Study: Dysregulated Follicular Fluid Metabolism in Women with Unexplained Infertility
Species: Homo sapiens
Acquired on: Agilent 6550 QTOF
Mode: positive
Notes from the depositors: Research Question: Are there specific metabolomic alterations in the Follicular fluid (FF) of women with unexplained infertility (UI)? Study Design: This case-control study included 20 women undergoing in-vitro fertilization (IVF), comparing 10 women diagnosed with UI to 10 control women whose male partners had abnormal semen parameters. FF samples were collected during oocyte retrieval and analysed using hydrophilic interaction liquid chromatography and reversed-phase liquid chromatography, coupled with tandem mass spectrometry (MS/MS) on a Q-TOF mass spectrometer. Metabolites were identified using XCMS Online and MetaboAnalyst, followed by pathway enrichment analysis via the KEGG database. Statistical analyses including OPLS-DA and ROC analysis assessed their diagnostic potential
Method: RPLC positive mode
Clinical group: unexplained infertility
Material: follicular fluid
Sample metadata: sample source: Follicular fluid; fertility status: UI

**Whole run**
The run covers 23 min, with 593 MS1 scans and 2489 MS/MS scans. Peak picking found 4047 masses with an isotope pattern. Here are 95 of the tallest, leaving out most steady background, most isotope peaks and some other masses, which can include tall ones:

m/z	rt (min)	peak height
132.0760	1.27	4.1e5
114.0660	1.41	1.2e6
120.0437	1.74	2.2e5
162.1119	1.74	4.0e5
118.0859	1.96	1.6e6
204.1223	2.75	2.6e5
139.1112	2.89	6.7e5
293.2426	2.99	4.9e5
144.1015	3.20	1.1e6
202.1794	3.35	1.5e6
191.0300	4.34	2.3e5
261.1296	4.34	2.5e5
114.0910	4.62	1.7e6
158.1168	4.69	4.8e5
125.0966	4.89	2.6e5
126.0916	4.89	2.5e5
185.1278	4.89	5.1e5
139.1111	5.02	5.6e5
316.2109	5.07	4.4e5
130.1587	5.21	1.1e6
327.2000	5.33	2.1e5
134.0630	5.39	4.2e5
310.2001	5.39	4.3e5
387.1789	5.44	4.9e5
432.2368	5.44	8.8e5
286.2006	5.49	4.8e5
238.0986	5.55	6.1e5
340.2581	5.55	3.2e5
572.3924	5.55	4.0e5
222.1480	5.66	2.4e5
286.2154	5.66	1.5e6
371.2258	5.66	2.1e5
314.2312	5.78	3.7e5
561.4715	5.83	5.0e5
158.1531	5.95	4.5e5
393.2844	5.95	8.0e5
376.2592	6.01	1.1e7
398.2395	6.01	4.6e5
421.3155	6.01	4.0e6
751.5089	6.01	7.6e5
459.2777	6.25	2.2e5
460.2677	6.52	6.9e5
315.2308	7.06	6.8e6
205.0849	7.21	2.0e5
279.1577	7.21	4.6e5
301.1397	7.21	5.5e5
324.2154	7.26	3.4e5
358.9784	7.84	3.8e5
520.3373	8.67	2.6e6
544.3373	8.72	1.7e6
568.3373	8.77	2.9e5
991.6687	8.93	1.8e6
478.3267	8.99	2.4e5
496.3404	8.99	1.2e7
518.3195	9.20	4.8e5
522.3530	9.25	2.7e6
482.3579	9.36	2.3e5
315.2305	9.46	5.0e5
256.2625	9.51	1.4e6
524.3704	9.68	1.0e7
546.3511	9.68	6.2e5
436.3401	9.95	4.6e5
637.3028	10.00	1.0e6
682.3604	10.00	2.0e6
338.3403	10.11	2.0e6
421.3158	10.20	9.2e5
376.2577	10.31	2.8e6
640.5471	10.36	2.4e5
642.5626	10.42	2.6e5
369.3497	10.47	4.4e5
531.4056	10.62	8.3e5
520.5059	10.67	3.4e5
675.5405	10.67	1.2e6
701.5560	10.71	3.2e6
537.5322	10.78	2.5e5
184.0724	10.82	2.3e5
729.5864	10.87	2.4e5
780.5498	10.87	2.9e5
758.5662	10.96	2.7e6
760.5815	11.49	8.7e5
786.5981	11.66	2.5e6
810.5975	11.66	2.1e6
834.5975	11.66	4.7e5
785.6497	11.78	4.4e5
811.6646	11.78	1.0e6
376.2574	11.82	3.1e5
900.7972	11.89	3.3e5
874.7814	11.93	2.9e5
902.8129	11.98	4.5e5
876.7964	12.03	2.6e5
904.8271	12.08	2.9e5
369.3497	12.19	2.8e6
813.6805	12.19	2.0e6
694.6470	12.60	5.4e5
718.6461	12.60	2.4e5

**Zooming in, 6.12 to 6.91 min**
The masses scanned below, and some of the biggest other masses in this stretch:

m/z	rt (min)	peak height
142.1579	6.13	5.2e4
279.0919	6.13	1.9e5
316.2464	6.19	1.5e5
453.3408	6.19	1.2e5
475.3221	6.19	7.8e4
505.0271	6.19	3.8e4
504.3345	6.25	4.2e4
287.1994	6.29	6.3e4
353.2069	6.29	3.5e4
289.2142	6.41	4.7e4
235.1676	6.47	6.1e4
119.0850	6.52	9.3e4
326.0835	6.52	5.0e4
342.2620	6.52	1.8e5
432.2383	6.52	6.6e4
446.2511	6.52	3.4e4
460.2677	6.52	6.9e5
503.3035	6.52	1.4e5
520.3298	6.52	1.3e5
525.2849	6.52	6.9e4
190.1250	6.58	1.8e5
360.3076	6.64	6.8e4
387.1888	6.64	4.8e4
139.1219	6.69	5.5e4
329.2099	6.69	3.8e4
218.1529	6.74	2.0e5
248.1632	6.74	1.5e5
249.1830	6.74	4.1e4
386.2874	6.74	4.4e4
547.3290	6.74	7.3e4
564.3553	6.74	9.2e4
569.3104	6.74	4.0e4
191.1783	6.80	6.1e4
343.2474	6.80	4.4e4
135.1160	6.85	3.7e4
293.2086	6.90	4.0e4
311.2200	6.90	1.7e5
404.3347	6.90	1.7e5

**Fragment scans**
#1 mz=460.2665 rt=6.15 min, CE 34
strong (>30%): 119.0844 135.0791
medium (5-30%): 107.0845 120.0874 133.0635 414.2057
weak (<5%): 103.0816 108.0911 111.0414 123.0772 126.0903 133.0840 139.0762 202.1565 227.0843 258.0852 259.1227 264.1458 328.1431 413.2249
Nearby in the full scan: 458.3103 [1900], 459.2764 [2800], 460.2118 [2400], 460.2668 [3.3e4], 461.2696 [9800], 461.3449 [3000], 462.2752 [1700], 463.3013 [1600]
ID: Best ion formula, uncertain: C26H38NO6+.

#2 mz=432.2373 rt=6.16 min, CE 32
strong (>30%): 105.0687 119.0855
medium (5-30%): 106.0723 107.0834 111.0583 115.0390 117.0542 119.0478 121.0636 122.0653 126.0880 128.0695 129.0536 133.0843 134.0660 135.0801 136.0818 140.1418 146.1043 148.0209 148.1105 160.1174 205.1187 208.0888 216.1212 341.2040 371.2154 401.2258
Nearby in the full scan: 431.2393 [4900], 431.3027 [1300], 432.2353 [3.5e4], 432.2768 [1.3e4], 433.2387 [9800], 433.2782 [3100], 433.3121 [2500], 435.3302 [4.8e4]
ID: C24H34NO6+; most likely C24H30O6 as [M+NH4]+. No structure assigned. A better scan would help confirm this.

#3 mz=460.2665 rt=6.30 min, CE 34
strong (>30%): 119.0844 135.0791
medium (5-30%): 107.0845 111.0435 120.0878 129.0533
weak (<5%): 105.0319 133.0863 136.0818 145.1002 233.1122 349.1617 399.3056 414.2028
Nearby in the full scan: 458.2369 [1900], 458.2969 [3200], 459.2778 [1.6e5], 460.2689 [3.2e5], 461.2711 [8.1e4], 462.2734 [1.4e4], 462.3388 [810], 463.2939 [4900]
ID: Best ion formula, uncertain: C26H38NO6+. A better scan would help confirm this.

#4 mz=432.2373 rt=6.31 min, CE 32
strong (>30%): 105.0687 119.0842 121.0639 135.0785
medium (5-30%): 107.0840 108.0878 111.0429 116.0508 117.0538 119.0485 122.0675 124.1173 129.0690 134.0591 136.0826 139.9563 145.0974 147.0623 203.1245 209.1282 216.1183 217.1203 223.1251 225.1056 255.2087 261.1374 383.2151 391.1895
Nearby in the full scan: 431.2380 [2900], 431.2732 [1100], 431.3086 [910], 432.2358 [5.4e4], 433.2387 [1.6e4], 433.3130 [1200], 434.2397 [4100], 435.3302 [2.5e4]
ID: C24H34NO6+; most likely C24H30O6 as [M+NH4]+. No structure assigned. A better scan would help confirm this.

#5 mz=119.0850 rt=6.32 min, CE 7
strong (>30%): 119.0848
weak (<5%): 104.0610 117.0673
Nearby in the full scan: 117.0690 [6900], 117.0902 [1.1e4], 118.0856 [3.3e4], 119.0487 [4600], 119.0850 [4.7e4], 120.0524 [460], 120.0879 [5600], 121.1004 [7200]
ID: Comes out with scan 2, which has this ion among its fragments, so it may be a piece broken off in the ion source. Going by this scan only: Composition C9H11+; not identified further. A better scan would help confirm this.

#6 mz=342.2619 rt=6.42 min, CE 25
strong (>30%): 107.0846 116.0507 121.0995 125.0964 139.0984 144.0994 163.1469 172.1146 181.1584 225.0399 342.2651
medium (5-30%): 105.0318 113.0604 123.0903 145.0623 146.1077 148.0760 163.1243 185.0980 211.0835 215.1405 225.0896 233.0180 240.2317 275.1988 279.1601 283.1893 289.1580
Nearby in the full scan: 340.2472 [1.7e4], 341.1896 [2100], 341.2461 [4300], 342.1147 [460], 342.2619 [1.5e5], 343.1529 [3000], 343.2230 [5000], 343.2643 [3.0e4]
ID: Mass differences fit C3H9N to 283.1893. Best ion formula, uncertain: C19H36NO4+.

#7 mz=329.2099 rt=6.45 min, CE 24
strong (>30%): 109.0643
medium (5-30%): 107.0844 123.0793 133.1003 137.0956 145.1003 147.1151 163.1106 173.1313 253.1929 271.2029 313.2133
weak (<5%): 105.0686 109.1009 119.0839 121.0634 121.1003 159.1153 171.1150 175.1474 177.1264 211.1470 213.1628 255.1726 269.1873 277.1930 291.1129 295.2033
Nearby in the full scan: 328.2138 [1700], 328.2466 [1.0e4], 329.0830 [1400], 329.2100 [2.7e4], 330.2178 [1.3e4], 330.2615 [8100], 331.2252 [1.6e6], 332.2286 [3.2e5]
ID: C21H29O3+; most likely C21H28O3 as [M+H]+. No structure assigned. Class: Steroids and steroid derivatives.
Candidates, with the chance of each:
  CC(=O)C12OC1CC1C3CCC4=CC(=O)CCC4(C)C3CCC12C as [M+H]+: 0.22
  CC12CCC(=O)C=C1CCC1C2CCC2(C)C1CCC21OCC1=O as [M+H]+: 0.12
  CC(=O)C1(OO)CCC2C3CCC4=CC(=O)CCC4(C)C3CCC21C as [M+H-H2O]+: 0.06
  21-Hydroxypregna-4,16-diene-3,20-dione, CC12CCC(=O)C=C1CCC1C2CCC2(C)C(C(=O)CO)=CCC12 as [M+H]+: 0.05
  none of these: 0.55

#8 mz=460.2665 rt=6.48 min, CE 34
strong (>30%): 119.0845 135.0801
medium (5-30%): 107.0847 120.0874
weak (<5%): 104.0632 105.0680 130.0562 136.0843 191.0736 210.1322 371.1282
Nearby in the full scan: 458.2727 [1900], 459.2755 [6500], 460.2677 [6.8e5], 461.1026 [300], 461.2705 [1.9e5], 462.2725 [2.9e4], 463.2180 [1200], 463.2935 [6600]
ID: Small ions: 135.0801 C9H11O+, 119.0845 C9H11+, 107.0847 C8H11+.

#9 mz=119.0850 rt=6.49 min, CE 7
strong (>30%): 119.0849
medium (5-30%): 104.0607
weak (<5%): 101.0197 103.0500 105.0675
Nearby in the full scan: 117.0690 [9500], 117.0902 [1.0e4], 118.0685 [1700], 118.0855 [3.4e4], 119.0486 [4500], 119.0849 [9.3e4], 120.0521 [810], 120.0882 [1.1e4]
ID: This mass peaks at the same time as that of scan 2, which has this ion among its fragments, so it may be a piece broken off in the ion source. From this scan alone: Composition C9H11+; not identified further.

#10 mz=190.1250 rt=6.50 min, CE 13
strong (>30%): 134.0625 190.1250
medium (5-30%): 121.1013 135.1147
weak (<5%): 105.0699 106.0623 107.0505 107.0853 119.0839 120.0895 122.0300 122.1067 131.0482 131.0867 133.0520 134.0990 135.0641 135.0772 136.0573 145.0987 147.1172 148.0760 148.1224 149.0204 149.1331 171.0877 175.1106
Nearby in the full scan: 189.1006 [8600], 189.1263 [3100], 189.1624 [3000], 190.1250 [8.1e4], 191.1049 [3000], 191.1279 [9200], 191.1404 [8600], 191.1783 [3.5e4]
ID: Mass differences fit C4H8 to 134.0625. Best ion formula, uncertain: C9H20NOS+. This spectrum alone may not be enough to confirm it.

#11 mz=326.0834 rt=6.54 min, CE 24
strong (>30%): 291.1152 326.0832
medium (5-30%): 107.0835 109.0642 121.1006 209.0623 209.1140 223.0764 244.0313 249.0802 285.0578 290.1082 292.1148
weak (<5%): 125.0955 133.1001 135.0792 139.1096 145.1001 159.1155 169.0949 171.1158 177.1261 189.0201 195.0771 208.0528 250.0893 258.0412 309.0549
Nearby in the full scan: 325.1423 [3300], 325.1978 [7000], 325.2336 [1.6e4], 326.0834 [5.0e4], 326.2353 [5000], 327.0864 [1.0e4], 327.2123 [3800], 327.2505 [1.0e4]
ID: [M+H]+ of C18H13ClFN3. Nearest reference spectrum Midazolam, c12cc(Cl)ccc1-n1c(cnc1C)CN=C2c1ccccc1F; the fit is partial, so an isomer is as likely.

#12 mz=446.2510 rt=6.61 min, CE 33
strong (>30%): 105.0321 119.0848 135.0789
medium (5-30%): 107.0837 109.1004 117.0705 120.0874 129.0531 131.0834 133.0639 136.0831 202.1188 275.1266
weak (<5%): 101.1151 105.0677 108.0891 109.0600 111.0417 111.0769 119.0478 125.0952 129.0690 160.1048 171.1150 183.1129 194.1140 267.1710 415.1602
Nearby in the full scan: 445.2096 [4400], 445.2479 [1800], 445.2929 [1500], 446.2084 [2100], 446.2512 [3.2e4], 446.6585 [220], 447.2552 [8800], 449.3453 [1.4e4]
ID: C25H36NO6+; most likely C25H32O6 as [M+NH4]+. No structure assigned. A better scan would help confirm this.
Candidates for C25H32O6 [M+NH4]+, with the chance of each:
  Cc1ccc(C2OC(C(O)CO)C3OC(c4ccc(C)c(C)c4)OC(C)C3O2)cc1C: 0.12
  Cc1ccc(C2OC3COC(c4ccc(C(C)C)cc4)OC3C(C(O)CO)O2)cc1C: 0.08
  Cc1ccc(C2OCC3OC(c4ccc(C(C)C)cc4)OC(C(O)CO)C3O2)cc1C: 0.05
  none of these: 0.75

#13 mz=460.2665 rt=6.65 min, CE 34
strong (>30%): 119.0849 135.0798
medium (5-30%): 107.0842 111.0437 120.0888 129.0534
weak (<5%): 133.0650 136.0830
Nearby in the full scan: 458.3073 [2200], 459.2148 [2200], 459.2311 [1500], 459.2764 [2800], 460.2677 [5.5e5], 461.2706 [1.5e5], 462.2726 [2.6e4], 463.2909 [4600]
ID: Best ion formula, uncertain: C26H38NO6+. A better scan would help confirm this.

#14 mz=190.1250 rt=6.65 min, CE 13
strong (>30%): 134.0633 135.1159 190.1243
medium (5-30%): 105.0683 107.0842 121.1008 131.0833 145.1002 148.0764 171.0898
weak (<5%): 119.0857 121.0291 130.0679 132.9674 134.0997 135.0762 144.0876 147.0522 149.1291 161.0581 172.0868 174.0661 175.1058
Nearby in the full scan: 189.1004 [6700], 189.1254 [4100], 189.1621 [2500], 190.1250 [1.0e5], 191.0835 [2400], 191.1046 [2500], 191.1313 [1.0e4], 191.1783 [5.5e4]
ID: Mass differences fit C4H8 to 134.0633. Best ion formula, uncertain: C9H20NOS+.

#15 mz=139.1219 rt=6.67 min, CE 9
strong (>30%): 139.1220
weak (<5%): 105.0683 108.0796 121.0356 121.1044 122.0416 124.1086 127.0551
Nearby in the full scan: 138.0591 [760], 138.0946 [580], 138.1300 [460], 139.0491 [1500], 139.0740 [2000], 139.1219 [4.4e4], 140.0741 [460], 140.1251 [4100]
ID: Mass differences fit CH5N to 108.0796. Small ions: 108.0796 C7H10N+.

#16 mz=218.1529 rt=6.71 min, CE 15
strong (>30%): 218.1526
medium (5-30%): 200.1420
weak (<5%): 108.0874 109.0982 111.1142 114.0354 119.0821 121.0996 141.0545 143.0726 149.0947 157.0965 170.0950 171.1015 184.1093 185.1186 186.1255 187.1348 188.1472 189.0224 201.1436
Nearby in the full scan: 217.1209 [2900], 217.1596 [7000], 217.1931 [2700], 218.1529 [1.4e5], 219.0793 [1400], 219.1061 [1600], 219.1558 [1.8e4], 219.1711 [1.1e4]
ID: Mass differences fit H2O to 200.1420. Composition C14H20NO+; not identified further. A better scan would help confirm this.

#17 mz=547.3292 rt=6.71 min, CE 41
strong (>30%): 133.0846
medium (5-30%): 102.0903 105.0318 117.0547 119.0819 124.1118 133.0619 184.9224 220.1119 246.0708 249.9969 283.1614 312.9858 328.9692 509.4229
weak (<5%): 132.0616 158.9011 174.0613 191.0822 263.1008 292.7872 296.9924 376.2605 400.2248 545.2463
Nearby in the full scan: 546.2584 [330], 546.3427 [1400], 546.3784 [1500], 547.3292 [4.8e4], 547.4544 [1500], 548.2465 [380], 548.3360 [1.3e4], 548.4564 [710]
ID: [M+H]+ of C24H50O13; a weak lead is dodecaethylene glycol, OCCOCCOCCOCCOCCOCCOCCOCCOCCOCCOCCOCCO or something close to it. Another ion of the same compound would help confirm this.

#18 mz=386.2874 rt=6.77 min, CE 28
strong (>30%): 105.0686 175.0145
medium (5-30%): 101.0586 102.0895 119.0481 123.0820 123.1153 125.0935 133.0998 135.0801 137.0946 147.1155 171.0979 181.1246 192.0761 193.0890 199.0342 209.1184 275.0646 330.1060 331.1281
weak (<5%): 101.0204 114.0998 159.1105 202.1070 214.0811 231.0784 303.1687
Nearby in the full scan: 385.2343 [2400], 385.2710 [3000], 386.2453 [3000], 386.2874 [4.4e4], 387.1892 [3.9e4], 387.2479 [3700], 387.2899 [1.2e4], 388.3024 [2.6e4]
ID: Best ion formula, uncertain: C21H40NO5+. Another ion of the same compound would help confirm this.

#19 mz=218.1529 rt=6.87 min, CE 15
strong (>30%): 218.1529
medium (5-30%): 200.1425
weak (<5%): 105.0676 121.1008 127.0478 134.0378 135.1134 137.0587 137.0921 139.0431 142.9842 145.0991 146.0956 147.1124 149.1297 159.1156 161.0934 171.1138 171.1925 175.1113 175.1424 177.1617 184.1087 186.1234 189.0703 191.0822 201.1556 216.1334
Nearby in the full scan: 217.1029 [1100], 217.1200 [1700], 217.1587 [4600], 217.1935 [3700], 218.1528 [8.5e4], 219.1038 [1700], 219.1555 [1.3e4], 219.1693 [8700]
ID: Composition C14H20NO+; not identified further.

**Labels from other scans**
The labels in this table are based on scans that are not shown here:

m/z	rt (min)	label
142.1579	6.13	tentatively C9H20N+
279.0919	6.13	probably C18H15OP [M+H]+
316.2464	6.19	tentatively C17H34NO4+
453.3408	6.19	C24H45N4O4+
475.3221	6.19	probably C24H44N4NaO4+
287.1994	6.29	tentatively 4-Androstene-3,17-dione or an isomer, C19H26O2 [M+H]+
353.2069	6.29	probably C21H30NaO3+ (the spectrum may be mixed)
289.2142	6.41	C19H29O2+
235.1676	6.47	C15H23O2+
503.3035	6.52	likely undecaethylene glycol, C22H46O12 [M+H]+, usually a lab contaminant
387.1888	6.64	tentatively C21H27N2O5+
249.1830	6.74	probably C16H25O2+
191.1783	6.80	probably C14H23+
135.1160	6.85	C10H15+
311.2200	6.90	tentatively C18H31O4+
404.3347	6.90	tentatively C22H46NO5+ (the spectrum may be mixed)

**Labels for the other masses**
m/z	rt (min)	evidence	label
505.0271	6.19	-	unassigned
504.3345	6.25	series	probably a PEG-type polymer or detergent, in a series with steps of C2H4O
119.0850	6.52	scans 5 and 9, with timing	C9H11+, probably an in-source fragment of the molecule that gives 460.2677 (tentatively C26H38NO6+)
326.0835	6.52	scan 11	tentatively Midazolam or an isomer, C18H13ClFN3 [M+H]+
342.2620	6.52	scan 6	tentatively C19H36NO4+
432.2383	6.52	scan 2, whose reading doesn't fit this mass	unassigned
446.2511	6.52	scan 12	probably C25H32O6 [M+NH4]+
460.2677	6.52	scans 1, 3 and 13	tentatively C26H38NO6+
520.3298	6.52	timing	probably [M+NH4]+ of the molecule that gives 503.3035 (likely undecaethylene glycol), usually a lab contaminant
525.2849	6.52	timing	probably [M+Na]+ of the molecule that gives 503.3035 (likely undecaethylene glycol), usually a lab contaminant
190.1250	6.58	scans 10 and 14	tentatively C9H20NOS+
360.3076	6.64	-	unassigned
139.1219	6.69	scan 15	unassigned
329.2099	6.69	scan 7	probably C21H28O3 [M+H]+
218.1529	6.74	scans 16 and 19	probably C14H20NO+
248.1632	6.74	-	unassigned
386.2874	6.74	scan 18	tentatively C21H40NO5+
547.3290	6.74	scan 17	tentatively dodecaethylene glycol or an isomer, C24H50O13 [M+H]+, usually a lab contaminant
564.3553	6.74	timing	probably [M+NH4]+ of the molecule that gives 547.3290 (tentatively dodecaethylene glycol or an isomer), usually a lab contaminant
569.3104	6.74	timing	probably [M+Na]+ of the molecule that gives 547.3290 (tentatively dodecaethylene glycol or an isomer), usually a lab contaminant
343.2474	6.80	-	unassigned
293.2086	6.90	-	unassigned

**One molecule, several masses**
- At 6.52 min, 3 masses probably come from one molecule, likely undecaethylene glycol (C22H46O12), usually a lab contaminant: 503.3035 [M+H]+, 525.2849 [M+Na]+ and 520.3298 [M+NH4]+.
- At 6.74 min, 3 masses probably come from one molecule, tentatively dodecaethylene glycol or an isomer (C24H50O13), usually a lab contaminant: 547.3290 [M+H]+, 569.3104 [M+Na]+ and 564.3553 [M+NH4]+.